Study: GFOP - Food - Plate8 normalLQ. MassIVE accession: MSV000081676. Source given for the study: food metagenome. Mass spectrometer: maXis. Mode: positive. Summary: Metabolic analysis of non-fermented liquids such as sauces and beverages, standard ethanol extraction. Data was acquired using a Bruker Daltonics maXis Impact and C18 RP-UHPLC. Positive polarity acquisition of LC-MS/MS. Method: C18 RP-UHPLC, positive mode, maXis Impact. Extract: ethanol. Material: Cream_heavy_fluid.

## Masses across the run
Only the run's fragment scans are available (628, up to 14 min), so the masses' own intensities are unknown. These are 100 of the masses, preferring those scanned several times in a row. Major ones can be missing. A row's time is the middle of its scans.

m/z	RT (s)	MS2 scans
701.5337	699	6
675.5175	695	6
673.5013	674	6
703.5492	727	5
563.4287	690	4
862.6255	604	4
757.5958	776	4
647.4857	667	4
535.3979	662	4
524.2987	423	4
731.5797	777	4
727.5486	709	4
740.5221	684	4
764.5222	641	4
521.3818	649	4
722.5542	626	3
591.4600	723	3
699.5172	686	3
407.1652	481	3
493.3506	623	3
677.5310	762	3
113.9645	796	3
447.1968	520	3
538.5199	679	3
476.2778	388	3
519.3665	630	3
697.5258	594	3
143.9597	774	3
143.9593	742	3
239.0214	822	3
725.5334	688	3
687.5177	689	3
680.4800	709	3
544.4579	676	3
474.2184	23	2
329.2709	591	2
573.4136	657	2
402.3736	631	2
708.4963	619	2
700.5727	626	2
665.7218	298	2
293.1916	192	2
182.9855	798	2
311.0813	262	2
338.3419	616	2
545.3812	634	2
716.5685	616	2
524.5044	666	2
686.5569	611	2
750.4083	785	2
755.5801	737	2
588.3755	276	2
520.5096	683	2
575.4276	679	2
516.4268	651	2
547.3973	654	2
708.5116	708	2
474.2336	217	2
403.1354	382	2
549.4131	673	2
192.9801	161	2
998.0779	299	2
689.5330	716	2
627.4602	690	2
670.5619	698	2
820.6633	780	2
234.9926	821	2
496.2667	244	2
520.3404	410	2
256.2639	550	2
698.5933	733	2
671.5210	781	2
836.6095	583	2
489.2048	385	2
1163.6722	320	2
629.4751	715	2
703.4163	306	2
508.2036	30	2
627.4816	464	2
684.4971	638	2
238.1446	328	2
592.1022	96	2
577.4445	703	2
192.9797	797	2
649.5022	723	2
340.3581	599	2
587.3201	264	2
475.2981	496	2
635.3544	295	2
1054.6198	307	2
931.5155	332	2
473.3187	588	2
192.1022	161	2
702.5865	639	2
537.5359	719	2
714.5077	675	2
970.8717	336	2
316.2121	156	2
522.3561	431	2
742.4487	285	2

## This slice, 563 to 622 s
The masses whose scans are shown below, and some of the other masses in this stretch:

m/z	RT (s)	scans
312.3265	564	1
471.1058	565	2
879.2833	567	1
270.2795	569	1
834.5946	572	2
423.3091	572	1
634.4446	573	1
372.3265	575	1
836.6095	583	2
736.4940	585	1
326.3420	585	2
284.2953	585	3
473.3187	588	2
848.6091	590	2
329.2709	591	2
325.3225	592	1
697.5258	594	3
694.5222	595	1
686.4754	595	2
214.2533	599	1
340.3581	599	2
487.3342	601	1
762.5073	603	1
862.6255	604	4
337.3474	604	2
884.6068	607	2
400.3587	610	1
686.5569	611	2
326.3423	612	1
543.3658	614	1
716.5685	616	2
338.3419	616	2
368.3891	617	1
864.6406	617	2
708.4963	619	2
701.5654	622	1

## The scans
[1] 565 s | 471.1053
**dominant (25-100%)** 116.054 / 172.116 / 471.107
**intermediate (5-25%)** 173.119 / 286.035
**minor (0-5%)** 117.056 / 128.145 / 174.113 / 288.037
Probably not a sample metabolite as such: aluminium adduct ion, AlC17H25O12Na+. Confidence 0.61.

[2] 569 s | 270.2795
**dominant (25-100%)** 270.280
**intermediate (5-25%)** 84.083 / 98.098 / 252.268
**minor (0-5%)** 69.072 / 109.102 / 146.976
The ion is C17H36NO+. This scan alone may not settle the call.

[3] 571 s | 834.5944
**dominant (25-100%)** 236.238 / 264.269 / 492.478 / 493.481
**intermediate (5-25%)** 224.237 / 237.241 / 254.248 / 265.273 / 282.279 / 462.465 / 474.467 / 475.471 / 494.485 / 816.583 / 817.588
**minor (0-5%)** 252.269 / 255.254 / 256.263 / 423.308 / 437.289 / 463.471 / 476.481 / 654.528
Ion formula probably C44H84NO13+. This spectrum alone may not be enough to confirm it.

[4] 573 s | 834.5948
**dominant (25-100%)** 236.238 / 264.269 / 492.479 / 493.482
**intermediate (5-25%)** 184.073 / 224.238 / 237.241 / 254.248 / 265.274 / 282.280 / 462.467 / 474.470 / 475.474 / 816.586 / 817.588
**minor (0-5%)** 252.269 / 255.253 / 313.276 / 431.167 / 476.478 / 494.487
The ion is C44H84NO13+.

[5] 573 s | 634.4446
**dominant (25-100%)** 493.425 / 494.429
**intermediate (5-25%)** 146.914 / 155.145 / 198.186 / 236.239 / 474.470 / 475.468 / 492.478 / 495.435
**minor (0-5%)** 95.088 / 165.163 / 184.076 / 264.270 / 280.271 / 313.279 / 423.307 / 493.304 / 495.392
Fragments are those of a phosphatidylethanolamine. Mass fits PE 28:1, C33H64NO8P, as [M+H]+.
Annotated peaks:
  155.145 = C10H19O+
  198.186 = C12H24NO+
  236.239 = C16H30N+
  474.470 = C32H60NO+

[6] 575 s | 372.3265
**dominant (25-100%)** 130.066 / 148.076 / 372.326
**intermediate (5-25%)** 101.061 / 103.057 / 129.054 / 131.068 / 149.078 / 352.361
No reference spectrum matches. Candidate ion formulas, none certain: C25H42NO+, score 0.89. Top candidate: [M+H]+ of C25H41NO. Assuming C25H42NO+: peaks explained: 148.076 C9H10NO+, 130.066 C9H8N+.

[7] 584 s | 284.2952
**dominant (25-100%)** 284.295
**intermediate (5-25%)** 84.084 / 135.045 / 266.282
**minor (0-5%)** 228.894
The ion is C18H38NO+.

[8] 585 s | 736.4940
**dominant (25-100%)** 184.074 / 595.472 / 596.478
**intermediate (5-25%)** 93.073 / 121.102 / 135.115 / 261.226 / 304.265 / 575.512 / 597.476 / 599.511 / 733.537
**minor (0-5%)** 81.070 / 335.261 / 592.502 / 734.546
The ion is C41H71NO8P+.

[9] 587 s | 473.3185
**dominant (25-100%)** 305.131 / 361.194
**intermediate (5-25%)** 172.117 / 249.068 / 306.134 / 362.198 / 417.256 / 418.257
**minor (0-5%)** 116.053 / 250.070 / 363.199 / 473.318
Likely formula C29H45O3P ([M+H]+, ion C29H46O3P+). Confidence 0.94. Class: Benzene and substituted derivatives.
Annotated peaks:
  361.194 = C21H30O3P+
  417.256 = C25H38O3P+ (C4H8 lost)
  473.318 = C29H46O3P+ precursor
Ranked candidates for C29H45O3P [M+H]+:
  25% CC(C)(C)c1ccc(OP(C)(=O)Oc2ccc(C(C)(C)C)cc2C(C)(C)C)c(C(C)(C)C)c1
  14% bis(2,4-ditert-butylphenyl) methyl phosphite, COP(Oc1ccc(C(C)(C)C)cc1C(C)(C)C)Oc1ccc(C(C)(C)C)cc1C(C)(C)C
  11% Cc1cc(C(C)(C)C)c(OP(O)Oc2ccc(C(C)(C)C)cc2C(C)(C)C)c(C(C)(C)C)c1
  50% something else

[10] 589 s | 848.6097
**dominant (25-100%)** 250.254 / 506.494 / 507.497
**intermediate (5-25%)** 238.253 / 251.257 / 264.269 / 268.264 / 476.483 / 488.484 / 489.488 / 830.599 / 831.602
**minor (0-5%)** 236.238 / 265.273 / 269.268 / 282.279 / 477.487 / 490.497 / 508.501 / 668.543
Likely formula C45H85NO13 ([M+H]+, ion C45H86NO13+).

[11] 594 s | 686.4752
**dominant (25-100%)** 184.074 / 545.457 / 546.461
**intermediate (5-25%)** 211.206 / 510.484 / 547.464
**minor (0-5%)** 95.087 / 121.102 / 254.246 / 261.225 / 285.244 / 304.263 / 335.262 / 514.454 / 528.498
The ion is C37H69NO8P+.

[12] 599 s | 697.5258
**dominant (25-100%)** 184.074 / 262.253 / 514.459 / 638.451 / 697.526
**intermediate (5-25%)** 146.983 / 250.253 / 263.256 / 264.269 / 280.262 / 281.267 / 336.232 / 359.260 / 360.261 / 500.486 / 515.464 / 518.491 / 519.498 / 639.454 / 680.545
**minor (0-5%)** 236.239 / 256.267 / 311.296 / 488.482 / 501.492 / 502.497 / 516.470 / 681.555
A weak lead: SM 32:1;O2, C37H75N2O6P, [M+Na]+. This spectrum alone may not be enough to confirm it. Confidence 0.51.
Annotated peaks:
  146.983 = C2H5NaO4P+
  236.239 = C16H30N+
  250.253 = C15H33NNa+
  262.253 = C16H33NNa+
  500.486 = C34H62NO+
  697.526 = C37H75N2NaO6P+ precursor

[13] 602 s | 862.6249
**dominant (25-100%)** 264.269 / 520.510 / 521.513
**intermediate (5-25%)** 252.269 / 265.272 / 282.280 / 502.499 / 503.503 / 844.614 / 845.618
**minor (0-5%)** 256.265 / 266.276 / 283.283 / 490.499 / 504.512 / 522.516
The ion is C46H88NO13+. This scan alone may not settle the call.

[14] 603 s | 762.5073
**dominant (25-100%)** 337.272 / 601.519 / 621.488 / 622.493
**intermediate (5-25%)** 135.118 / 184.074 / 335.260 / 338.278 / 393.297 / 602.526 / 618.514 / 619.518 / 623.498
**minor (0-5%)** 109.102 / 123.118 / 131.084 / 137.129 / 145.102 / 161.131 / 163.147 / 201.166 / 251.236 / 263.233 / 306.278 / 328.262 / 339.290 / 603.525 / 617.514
The ion is C43H73NO8P+.

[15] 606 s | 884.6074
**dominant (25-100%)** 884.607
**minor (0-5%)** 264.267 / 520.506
A weak lead: Hex2Cer 34:1;O2, C46H87NO13, [M+Na]+. Another ion of the same compound would help confirm this. Confidence 0.58.
Annotated peaks:
  264.267 = C16H35NNa+
  884.607 = C46H87NNaO13+ precursor

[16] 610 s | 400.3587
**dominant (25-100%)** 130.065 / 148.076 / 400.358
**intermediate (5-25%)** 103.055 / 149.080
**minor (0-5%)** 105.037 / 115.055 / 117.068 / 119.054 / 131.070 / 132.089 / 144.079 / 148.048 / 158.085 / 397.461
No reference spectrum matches. No confident formula. Fragments with one fitting formula: 130.065 C9H8N+, 103.055 C8H7+. Possible markers: 130.065 (indole methylene).

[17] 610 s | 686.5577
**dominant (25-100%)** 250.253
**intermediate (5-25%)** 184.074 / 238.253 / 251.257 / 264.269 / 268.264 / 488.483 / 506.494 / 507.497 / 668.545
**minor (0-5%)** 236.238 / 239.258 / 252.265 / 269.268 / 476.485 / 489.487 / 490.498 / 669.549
The ion is C39H76NO8+.

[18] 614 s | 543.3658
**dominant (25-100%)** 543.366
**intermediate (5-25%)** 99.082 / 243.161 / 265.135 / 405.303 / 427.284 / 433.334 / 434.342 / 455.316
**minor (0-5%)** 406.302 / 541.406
Ion formula probably C31H52NaO6+.
Annotated peaks:
  243.161 = C13H23O4+
  405.303 = C25H41O4+
  427.284 = C25H40NaO4+
  433.334 = C27H45O4+
  434.342 = C27H46O4+•
  455.316 = C27H44NaO4+ (C4H8O2 lost)
  543.366 = C31H52NaO6+ precursor

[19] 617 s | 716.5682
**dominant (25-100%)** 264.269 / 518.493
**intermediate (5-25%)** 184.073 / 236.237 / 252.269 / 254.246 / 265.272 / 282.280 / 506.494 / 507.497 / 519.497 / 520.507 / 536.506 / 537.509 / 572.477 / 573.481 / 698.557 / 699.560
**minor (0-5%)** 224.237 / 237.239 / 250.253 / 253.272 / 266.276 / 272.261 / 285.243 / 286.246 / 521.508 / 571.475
Ion formula probably C40H78NO9+. This spectrum alone may not be enough to confirm it.

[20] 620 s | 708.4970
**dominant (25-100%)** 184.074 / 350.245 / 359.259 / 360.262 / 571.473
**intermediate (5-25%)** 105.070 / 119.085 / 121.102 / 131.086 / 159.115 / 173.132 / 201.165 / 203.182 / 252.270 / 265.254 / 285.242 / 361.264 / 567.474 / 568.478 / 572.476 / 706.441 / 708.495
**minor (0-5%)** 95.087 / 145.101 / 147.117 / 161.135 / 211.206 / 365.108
The ion is C40H71NO7P+.

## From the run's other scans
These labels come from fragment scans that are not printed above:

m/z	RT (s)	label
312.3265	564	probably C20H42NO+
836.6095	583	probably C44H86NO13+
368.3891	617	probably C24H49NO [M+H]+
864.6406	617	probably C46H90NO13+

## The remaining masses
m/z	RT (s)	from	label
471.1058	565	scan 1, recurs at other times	probably an aluminium adduct ion (perhaps background, or a peak's tail)
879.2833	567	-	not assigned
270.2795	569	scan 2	probably C17H36NO+
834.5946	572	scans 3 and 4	tentatively C44H84NO13+
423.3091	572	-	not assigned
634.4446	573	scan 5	PE 28:1, C33H64NO8P [M+H]+
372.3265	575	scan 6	not assigned
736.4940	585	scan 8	probably C41H71NO8P+
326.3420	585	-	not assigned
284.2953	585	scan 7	probably C18H38NO+
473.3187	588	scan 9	probably C29H45O3P [M+H]+
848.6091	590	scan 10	probably C45H85NO13 [M+H]+
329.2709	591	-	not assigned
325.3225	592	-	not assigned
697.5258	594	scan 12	tentatively SM 32:1;O2, C37H75N2O6P [M+Na]+
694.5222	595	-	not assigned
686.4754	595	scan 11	probably C37H69NO8P+
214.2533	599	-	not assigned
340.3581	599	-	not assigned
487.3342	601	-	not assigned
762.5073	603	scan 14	probably C43H73NO8P+
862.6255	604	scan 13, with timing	probably [M+H]+ of the molecule that gives 884.6068 (tentatively Hex2Cer 34:1;O2)
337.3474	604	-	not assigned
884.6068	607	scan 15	tentatively Hex2Cer 34:1;O2, C46H87NO13 [M+Na]+
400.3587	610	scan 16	not assigned
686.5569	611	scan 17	probably C39H76NO8+
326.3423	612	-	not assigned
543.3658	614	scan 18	tentatively C31H52NaO6+
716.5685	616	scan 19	tentatively C40H78NO9+
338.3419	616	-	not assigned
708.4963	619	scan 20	probably C40H71NO7P+
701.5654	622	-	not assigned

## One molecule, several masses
- At 607 s, 2 masses probably come from one molecule, tentatively Hex2Cer 34:1;O2 (C46H87NO13): 884.6068 [M+Na]+ and 862.6255 [M+H]+.